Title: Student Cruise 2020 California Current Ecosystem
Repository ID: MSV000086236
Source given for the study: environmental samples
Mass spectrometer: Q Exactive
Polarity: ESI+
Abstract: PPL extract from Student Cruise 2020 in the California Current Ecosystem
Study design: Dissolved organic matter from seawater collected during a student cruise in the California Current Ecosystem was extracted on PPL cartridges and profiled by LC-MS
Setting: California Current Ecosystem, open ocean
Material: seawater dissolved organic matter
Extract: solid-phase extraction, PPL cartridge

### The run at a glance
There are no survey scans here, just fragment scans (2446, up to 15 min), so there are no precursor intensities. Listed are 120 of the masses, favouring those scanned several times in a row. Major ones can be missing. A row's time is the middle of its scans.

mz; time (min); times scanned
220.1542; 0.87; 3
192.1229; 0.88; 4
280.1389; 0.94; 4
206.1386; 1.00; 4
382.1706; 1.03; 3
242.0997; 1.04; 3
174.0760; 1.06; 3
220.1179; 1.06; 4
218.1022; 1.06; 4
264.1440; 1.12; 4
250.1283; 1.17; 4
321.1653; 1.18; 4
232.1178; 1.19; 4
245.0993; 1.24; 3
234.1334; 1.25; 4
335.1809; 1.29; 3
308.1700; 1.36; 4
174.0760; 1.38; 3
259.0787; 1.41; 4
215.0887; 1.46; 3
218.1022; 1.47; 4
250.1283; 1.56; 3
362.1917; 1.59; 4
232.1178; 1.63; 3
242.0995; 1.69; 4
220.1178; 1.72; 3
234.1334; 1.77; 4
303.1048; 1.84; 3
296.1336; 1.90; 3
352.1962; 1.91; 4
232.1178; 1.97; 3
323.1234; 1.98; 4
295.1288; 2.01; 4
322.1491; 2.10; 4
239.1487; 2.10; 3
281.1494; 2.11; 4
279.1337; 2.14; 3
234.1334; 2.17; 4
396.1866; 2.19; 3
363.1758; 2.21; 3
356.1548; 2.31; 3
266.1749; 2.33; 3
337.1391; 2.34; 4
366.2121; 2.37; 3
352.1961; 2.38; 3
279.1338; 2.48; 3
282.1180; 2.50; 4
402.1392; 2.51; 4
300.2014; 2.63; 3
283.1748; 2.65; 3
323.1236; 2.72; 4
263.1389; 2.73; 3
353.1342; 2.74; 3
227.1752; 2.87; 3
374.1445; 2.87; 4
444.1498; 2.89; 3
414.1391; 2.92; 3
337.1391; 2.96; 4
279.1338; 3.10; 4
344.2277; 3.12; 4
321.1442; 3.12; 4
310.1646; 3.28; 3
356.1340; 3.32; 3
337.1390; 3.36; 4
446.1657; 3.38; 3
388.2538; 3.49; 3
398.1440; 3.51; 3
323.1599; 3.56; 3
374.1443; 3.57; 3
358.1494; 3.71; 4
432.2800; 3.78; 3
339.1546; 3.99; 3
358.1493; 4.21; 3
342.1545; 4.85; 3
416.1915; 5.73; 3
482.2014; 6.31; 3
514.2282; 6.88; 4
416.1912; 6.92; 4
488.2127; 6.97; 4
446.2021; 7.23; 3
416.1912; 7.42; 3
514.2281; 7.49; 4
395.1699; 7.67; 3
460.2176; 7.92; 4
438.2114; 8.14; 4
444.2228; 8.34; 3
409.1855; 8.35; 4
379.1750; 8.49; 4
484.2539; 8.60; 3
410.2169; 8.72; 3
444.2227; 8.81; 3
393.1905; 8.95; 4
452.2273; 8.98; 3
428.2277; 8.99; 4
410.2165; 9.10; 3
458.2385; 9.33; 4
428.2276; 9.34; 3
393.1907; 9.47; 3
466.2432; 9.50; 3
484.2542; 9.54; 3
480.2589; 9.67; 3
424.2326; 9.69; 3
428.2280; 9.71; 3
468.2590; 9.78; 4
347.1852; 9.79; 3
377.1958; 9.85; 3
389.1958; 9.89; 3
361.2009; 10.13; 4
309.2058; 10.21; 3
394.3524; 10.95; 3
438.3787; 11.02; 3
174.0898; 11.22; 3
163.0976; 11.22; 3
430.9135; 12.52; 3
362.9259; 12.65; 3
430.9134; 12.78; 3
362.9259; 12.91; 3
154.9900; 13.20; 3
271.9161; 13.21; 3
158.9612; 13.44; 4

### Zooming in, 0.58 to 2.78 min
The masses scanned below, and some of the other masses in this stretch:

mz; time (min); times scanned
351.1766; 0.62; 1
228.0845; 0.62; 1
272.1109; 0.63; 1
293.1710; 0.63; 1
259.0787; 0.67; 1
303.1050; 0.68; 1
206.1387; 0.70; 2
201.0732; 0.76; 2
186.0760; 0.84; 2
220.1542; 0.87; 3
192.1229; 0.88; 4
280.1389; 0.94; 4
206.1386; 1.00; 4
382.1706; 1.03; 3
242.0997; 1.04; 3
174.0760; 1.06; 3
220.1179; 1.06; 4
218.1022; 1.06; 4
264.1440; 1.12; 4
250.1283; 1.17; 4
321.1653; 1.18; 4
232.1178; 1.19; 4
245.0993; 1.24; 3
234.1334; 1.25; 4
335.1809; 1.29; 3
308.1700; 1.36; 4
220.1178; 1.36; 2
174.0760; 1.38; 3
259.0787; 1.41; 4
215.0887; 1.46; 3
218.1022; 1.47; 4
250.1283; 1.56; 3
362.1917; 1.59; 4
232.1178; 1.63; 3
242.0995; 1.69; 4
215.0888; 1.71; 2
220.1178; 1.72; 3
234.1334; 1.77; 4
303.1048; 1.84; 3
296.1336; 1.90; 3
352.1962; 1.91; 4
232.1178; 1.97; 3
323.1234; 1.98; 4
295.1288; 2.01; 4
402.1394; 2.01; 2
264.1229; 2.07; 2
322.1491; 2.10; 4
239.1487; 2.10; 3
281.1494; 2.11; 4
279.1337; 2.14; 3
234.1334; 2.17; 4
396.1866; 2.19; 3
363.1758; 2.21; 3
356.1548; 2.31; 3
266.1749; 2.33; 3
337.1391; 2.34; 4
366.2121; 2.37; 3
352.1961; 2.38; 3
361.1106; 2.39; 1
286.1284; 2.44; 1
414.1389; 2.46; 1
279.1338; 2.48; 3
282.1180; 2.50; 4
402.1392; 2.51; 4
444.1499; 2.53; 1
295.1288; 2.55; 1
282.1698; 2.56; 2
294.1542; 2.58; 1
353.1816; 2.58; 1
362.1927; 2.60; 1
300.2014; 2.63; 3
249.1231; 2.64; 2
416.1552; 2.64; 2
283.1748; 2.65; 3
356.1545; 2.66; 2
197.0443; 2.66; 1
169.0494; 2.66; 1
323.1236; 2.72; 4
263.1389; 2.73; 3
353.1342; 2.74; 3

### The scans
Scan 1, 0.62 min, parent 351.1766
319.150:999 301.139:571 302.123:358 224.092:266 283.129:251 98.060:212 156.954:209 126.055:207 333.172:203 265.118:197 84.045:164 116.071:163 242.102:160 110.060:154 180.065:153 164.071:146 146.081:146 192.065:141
Low-mass fragments fit 146.081 C6H12NO3+, 126.055 C6H8NO2+, 116.071 C5H10NO2+, 110.060 C6H8NO+, 98.060 C5H8NO+, 84.045 C4H6NO+. Possible markers: 84.045 (glutamate or glutamine fragment). Candidate ion formulas, none certain: C14H27N2O8+, score 0.08. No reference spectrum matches.

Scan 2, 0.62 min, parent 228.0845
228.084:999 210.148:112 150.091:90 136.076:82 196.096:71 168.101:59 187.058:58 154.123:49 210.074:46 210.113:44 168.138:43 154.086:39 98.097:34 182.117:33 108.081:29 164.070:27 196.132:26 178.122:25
Best ion formula, uncertain: C8H15NNaO5+. The call may need more than this one scan.

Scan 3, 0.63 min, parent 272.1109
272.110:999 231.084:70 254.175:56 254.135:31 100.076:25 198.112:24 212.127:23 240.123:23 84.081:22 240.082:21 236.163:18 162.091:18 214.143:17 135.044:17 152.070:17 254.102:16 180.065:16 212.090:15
Precursor loses H2O to 254.102, C2H4O2 to 212.090, C2H2O3 to 198.112. Low-mass fragments fit 100.076 C5H10NO+, 84.081 C5H10N+. Possible markers: 84.081 (lysine or pipecolate immonium). Formula: undetermined. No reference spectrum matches.

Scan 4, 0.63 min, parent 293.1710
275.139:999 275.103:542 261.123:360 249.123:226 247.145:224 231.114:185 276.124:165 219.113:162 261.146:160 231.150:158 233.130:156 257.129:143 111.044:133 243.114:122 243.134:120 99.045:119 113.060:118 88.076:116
Precursor loses CH4O to 261.146. Low-mass fragments fit 113.060 C6H9O2+, 111.044 C6H7O2+, 99.045 C5H7O2+, 88.076 C4H10NO+. Formula: undetermined. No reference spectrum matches.

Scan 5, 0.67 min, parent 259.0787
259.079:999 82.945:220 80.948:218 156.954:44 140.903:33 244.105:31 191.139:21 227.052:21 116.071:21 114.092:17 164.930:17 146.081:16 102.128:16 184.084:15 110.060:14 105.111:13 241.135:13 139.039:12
Low-mass fragments fit 116.071 C5H10NO2+, 110.060 C6H8NO+. Formula: undetermined. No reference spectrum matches.

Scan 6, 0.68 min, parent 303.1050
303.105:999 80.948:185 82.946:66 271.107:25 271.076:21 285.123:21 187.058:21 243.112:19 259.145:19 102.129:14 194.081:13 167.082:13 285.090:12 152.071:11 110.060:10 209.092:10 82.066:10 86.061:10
Low-mass fragments fit 167.082 C8H11N2O2+, 152.071 C8H10NO2+, 110.060 C6H8NO+, 86.061 C4H8NO+. Formula: undetermined. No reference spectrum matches.

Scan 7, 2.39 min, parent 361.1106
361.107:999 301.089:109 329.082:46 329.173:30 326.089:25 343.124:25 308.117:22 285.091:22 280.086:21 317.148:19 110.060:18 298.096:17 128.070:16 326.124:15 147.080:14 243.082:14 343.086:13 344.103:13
Low-mass fragments fit 110.060 C6H8NO+. Formula: undetermined. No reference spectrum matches.

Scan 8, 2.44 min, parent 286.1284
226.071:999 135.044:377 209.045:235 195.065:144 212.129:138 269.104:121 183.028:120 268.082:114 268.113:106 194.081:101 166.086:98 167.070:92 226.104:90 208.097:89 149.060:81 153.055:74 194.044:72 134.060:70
Ion formula C13H20NO6+; adduct and structure open.
Peak formulas, by exact mass:
- 226.071 C10H12NO5+
- 212.129 C11H18NO3+
- 209.045 C10H9O5+
- 208.097 C11H14NO3+
- 194.081 C10H12NO3+
- 183.028 C8H7O5+
- 167.070 C9H11O3+
- 166.086 C9H12NO2+
- 153.055 C8H9O3+
- 149.060 C9H9O2+
- 135.044 C8H7O2+
- 134.060 C8H8NO+

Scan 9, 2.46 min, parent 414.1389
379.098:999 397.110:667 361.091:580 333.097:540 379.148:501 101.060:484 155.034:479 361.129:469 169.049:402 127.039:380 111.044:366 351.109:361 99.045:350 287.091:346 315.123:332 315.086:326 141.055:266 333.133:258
Likely formula C18H20O10 ([M+NH4]+, ion C18H24NO10+).
Peak formulas, by exact mass:
- 351.109 C17H19O8+
- 333.097 C17H17O7+
- 315.086 C17H15O6+
- 287.091 C16H15O5+
- 169.049 C8H9O4+
- 155.034 C7H7O4+
- 141.055 C7H9O3+
- 127.039 C6H7O3+
- 111.044 C6H7O2+
- 101.060 C5H9O2+
- 99.045 C5H7O2+

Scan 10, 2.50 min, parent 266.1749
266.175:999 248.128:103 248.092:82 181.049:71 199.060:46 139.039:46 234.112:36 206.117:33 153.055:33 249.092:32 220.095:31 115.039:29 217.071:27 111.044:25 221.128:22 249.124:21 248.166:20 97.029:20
Ion formula C15H24NO3+; adduct and structure open. A better scan would help confirm this.

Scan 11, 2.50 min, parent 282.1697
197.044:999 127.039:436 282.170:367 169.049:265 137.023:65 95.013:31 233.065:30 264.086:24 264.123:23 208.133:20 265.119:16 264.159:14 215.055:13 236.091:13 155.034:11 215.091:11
Ion formula C15H24NO4+; adduct and structure open.

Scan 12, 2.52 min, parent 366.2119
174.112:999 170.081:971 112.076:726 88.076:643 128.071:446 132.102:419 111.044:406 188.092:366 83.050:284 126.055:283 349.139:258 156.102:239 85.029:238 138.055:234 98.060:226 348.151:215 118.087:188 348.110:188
[M+H]+ of C16H31NO8; a weak lead is COC1C(C)OC(OC2C(C)OC(O)C(O)C2N(C)C)C(OC)C1O or something close to it. Likely class: Organooxygen compounds.
Peak formulas, by exact mass:
- 188.092 C8H14NO4+
- 174.112 C8H16NO3+
- 170.081 C8H12NO3+
- 156.102 C8H14NO2+
- 138.055 C7H8NO2+
- 132.102 C6H14NO2+
- 128.071 C6H10NO2+
- 126.055 C6H8NO2+
- 118.087 C5H12NO2+
- 112.076 C6H10NO+
- 111.044 C6H7O2+
- 98.060 C5H8NO+
- 88.076 C4H10NO+
- 85.029 C4H5O2+
- 83.050 C5H7O+

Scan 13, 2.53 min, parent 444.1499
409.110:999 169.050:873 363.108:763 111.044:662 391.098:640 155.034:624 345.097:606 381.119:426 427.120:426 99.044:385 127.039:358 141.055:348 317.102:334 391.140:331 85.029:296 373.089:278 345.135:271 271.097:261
Likely formula C19H22O11 ([M+NH4]+, ion C19H26NO11+).
Peak formulas, by exact mass:
- 381.119 C18H21O9+
- 363.108 C18H19O8+
- 345.097 C18H17O7+
- 317.102 C17H17O6+
- 271.097 C16H15O4+
- 169.050 C8H9O4+
- 155.034 C7H7O4+
- 141.055 C7H9O3+
- 127.039 C6H7O3+
- 111.044 C6H7O2+
- 99.044 C5H7O2+
- 85.029 C4H5O2+

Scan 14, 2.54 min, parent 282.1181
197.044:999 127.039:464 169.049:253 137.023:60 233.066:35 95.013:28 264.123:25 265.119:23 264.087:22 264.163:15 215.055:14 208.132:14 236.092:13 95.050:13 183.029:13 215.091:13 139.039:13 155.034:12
Likely formula C10H16O8 ([M+NH4]+, ion C10H20NO8+).
Peak formulas, by exact mass:
- 197.044 C9H9O5+
- 169.049 C8H9O4+
- 137.023 C7H5O3+
- 127.039 C6H7O3+

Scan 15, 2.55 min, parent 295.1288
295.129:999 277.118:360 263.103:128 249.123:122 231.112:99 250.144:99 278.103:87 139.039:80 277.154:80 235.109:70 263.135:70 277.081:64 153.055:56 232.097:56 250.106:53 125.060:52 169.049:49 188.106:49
Likely formula C14H18N2O5 ([M+H]+, ion C14H19N2O5+).
Peak formulas, by exact mass:
- 295.129 C14H19N2O5+ precursor
- 278.103 C14H16NO5+
- 277.118 C14H17N2O4+
- 263.103 C13H15N2O4+
- 232.097 C13H14NO3+
- 169.049 C8H9O4+
- 153.055 C8H9O3+
- 139.039 C7H7O3+
- 125.060 C7H9O2+

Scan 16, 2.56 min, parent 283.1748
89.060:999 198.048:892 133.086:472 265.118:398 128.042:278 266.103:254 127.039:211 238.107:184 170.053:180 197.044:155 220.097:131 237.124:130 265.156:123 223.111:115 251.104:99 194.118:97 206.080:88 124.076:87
Low-mass fragments fit 133.086 C6H13O3+, 124.076 C7H10NO+, 89.060 C4H9O2+. Possible markers: 133.086 (polyethylene glycol unit), 89.060 (polyethylene glycol unit). Formula: undetermined. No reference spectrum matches.

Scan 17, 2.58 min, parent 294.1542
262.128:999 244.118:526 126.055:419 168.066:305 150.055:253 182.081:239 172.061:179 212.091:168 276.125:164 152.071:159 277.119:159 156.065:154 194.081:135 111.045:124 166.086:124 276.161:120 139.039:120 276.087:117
Likely formula C12H23NO7 ([M+H]+, ion C12H24NO7+). Likely class: Organooxygen compounds.
Peak formulas, by exact mass:
- 262.128 C11H20NO6+
- 244.118 C11H18NO5+
- 212.091 C10H14NO4+
- 194.081 C10H12NO3+
- 182.081 C9H12NO3+
- 166.086 C9H12NO2+
- 156.065 C7H10NO3+
- 152.071 C8H10NO2+
- 150.055 C8H8NO2+
- 139.039 C7H7O3+
- 126.055 C6H8NO2+
- 111.045 C6H7O2+

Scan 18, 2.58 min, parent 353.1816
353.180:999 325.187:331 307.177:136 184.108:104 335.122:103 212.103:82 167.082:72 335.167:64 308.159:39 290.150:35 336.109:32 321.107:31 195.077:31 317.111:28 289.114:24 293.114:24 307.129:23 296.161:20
Precursor loses CO to 325.187, CH2O2 to 307.177. Candidate ion formulas, none certain: C16H25N4O5+, score 0.58. Top candidate: [M+H]+ of C16H24N4O5. Assuming C16H25N4O5+: fragment formulas: 325.187 C15H25N4O4+, 307.177 C15H23N4O3+, 296.161 C14H22N3O4+, 293.114 C14H17N2O5+, 290.150 C15H20N3O3+, 212.103 C9H14N3O3+, 195.077 C9H11N2O3+, 184.108 C8H14N3O2+, 167.082 C8H11N2O2+. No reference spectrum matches.

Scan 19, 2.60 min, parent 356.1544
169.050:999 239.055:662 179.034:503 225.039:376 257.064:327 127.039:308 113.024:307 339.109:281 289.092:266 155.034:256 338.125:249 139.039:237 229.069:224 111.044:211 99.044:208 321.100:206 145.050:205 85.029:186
Likely formula C13H22O10 ([M+NH4]+, ion C13H26NO10+).
Peak formulas, by exact mass:
- 289.092 C12H17O8+
- 239.055 C11H11O6+
- 225.039 C10H9O6+
- 179.034 C9H7O4+
- 169.050 C8H9O4+
- 155.034 C7H7O4+
- 145.050 C6H9O4+
- 139.039 C7H7O3+
- 127.039 C6H7O3+
- 113.024 C5H5O3+
- 111.044 C6H7O2+
- 99.044 C5H7O2+
- 85.029 C4H5O2+

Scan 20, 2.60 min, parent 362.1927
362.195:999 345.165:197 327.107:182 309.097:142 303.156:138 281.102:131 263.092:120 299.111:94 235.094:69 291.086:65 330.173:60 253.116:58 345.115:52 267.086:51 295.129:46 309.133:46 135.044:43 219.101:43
Formula: undetermined. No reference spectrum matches.

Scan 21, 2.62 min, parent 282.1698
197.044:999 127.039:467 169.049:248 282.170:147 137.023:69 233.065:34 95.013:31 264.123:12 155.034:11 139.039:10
Ion formula C15H24NO4+; adduct and structure open. A better scan would help confirm this. Much of the strong signal is not assigned to this ion.

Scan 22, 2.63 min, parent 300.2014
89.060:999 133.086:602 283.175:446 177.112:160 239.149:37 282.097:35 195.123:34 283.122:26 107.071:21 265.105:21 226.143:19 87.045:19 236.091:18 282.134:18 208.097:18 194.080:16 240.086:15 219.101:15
[M+NH4]+ of C12H26O7: Hexaethylene glycol, OCCOCCOCCOCCOCCOCCO.
Structure candidates for C12H26O7 [M+NH4]+, most likely first:
- Hexaethylene glycol, OCCOCCOCCOCCOCCOCCO, p=0.95
- none of these, p=0.05
Peak formulas, by exact mass:
- 283.175 C12H27O7+
- 133.086 C6H13O3+
- 89.060 C4H9O2+

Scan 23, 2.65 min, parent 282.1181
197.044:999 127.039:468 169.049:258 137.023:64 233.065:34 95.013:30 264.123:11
Likely formula C10H16O8 ([M+NH4]+, ion C10H20NO8+).
Peak formulas, by exact mass:
- 197.044 C9H9O5+
- 169.049 C8H9O4+
- 137.023 C7H5O3+
- 127.039 C6H7O3+

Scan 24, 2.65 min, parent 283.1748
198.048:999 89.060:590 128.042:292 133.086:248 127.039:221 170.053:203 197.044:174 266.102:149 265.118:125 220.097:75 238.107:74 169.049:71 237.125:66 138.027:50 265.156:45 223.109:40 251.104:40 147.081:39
Comes out with scan 22, and the two masses fit one molecule, C12H26O7, as [M+NH4]+ there and [M+H]+ here. From this scan alone: Low-mass fragments fit 133.086 C6H13O3+, 89.060 C4H9O2+. Possible markers: 133.086 (polyethylene glycol unit), 89.060 (polyethylene glycol unit). Formula: undetermined. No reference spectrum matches.

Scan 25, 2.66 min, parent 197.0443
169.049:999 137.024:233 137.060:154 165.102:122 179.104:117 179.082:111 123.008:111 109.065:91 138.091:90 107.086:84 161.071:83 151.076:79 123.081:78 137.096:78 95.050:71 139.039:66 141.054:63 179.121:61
Ion formula C9H9O5+; adduct and structure open.
Peak formulas, by exact mass:
- 169.049 C8H9O4+
- 141.054 C7H9O3+
- 139.039 C7H7O3+
- 137.024 C7H5O3+
- 109.065 C7H9O+
- 95.050 C6H7O+

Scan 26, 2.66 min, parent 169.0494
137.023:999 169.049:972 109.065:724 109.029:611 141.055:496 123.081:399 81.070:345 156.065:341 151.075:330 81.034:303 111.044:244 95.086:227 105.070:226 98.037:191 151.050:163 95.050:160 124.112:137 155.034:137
Ion formula C8H9O4+; adduct and structure open.
Peak formulas, by exact mass:
- 169.049 C8H9O4+ precursor
- 155.034 C7H7O4+
- 141.055 C7H9O3+
- 137.023 C7H5O3+
- 111.044 C6H7O2+
- 109.029 C6H5O2+
- 95.050 C6H7O+
- 81.070 C6H9+
- 81.034 C5H5O+

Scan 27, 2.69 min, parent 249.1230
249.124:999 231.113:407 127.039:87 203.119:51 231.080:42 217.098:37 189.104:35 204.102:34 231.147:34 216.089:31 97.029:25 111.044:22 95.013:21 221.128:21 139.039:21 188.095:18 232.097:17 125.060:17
Ion formula C13H17N2O3+; adduct and structure open. A better scan would help confirm this.
Peak formulas, by exact mass:
- 249.124 C13H17N2O3+ precursor
- 232.097 C13H14NO3+
- 231.113 C13H15N2O2+
- 221.128 C12H17N2O2+
- 217.098 C12H13N2O2+
- 204.102 C12H14NO2+
- 139.039 C7H7O3+
- 127.039 C6H7O3+
- 125.060 C7H9O2+
- 111.044 C6H7O2+
- 97.029 C5H5O2+
- 95.013 C5H3O2+

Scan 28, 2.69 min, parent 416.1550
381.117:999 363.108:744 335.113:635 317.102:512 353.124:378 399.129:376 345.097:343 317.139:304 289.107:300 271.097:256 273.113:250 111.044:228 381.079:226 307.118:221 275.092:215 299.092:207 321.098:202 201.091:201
Likely formula C18H22O10 ([M+NH4]+, ion C18H26NO10+).
Peak formulas, by exact mass:
- 399.129 C18H23O10+
- 363.108 C18H19O8+
- 353.124 C17H21O8+
- 345.097 C18H17O7+
- 335.113 C17H19O7+
- 321.098 C16H17O7+
- 317.102 C17H17O6+
- 307.118 C16H19O6+
- 299.092 C17H15O5+
- 289.107 C16H17O5+
- 275.092 C15H15O5+
- 273.113 C16H17O4+
- 271.097 C16H15O4+
- 201.091 C13H13O2+
- 111.044 C6H7O2+

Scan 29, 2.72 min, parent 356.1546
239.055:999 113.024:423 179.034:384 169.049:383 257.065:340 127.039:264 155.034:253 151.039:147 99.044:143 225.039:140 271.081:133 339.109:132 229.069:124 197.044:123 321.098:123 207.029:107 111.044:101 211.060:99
Reads as calcium adduct ion (CaC13H32O6S+).

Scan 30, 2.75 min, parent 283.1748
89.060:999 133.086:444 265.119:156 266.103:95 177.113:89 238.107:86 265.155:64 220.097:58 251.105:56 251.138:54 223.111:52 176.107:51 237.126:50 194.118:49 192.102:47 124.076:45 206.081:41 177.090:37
Appears at about the same time as scan 22, and together they fit one molecule, C12H26O7, as [M+NH4]+ there and [M+H]+ here. From this scan alone: Low-mass fragments fit 133.086 C6H13O3+, 89.060 C4H9O2+. Possible markers: 133.086 (polyethylene glycol unit), 89.060 (polyethylene glycol unit). Candidate ion formulas, none certain: C12H27O7+, score 0.34. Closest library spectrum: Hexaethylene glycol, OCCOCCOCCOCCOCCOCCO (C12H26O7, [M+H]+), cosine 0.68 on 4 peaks; too weak to name it.

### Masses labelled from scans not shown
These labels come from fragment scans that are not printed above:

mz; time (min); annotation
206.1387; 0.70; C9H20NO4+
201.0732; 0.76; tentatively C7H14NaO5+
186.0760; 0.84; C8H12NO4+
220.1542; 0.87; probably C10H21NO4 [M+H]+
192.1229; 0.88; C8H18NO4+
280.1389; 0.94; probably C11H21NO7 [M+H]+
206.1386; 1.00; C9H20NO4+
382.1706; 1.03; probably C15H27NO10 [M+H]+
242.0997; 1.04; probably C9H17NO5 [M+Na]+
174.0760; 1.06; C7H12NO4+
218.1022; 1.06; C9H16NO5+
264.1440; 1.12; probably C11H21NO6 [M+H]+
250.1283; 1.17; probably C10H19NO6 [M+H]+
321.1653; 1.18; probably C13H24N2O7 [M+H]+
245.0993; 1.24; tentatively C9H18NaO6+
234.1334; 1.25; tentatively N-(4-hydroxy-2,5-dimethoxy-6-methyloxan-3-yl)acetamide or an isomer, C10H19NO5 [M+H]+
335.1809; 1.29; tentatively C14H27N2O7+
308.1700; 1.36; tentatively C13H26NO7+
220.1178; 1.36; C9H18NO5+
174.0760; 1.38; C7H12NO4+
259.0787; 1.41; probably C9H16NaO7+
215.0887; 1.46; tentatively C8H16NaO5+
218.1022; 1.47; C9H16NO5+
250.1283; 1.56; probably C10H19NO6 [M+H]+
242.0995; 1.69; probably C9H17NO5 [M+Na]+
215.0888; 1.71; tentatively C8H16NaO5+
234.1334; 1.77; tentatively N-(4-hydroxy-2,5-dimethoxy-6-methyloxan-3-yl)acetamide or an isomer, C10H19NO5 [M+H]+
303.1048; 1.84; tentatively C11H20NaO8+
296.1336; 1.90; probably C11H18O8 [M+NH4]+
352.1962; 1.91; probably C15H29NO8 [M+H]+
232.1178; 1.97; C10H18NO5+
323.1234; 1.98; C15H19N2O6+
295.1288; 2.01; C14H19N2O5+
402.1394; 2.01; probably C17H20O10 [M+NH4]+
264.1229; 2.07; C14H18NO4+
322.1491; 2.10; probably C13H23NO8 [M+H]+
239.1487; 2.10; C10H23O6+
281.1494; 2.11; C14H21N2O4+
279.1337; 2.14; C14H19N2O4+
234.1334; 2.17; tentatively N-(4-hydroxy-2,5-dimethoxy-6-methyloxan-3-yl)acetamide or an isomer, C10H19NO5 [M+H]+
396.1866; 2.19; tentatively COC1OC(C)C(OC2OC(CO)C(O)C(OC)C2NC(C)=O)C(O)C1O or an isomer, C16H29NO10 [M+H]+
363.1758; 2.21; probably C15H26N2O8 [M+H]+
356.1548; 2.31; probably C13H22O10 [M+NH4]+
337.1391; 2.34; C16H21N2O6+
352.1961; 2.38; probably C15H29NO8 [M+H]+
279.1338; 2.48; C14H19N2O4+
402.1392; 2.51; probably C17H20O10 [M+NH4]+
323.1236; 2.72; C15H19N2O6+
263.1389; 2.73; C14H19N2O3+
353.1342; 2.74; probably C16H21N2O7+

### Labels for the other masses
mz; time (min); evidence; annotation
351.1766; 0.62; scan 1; unknown
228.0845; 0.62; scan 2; tentatively C8H15NNaO5+
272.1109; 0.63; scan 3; unknown
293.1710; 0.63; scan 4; unknown
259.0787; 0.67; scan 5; unknown
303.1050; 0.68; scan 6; unknown
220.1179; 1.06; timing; probably [M+H]+ of the molecule that gives 242.0997 (C9H17NO5)
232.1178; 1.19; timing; probably [M+H-H2O]+ of the molecule that gives 250.1283 (C10H19NO6)
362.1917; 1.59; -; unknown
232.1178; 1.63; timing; probably [M+H-H2O]+ of the molecule that gives 250.1283 (C10H19NO6)
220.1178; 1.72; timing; probably [M+H]+ of the molecule that gives 242.0995 (C9H17NO5)
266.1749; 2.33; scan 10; probably C15H24NO3+
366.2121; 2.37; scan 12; tentatively COC1C(C)OC(OC2C(C)OC(O)C(O)C2N(C)C)C(OC)C1O or an isomer, C16H31NO8 [M+H]+
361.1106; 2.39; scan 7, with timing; probably [M+Na]+ of the molecule that gives 356.1548 (C13H22O10)
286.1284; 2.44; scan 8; C13H20NO6+
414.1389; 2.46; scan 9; probably C18H20O10 [M+NH4]+
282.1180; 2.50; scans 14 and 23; probably C10H16O8 [M+NH4]+
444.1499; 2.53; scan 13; probably C19H22O11 [M+NH4]+
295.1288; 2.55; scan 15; probably C14H18N2O5 [M+H]+
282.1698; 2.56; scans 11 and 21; probably C15H24NO4+
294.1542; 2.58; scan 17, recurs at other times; probably C12H23NO7 [M+H]+ (perhaps background, or a peak's tail)
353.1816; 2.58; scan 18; unknown
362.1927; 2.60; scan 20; unknown
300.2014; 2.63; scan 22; Hexaethylene glycol, C12H26O7 [M+NH4]+, usually a lab contaminant
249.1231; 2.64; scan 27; probably C13H17N2O3+
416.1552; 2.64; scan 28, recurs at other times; probably C18H22O10 [M+NH4]+ (perhaps background, or a peak's tail)
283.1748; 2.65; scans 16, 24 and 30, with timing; probably [M+H]+ of the molecule that gives 300.2014 (Hexaethylene glycol), usually a lab contaminant
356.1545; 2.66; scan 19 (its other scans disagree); probably C13H22O10 [M+NH4]+
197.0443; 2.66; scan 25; C9H9O5+
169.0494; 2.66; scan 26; C8H9O4+

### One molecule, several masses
- At 1.04 min, 2 masses probably come from one molecule, C9H17NO5: 242.0997 [M+Na]+ and 220.1179 [M+H]+.
- At 1.17 min, 2 masses probably come from one molecule, C10H19NO6: 250.1283 [M+H]+ and 232.1178 [M+H-H2O]+.
- At 1.56 min, 2 masses probably come from one molecule, C10H19NO6: 250.1283 [M+H]+ and 232.1178 [M+H-H2O]+.
- At 1.69 min, 2 masses probably come from one molecule, C9H17NO5: 242.0995 [M+Na]+ and 220.1178 [M+H]+.
- At 2.31 min, 2 masses probably come from one molecule, C13H22O10: 356.1548 [M+NH4]+ and 361.1106 [M+Na]+.
- At 2.63 min, 2 masses probably come from one molecule, Hexaethylene glycol (C12H26O7), usually a lab contaminant: 300.2014 [M+NH4]+ and 283.1748 [M+H]+.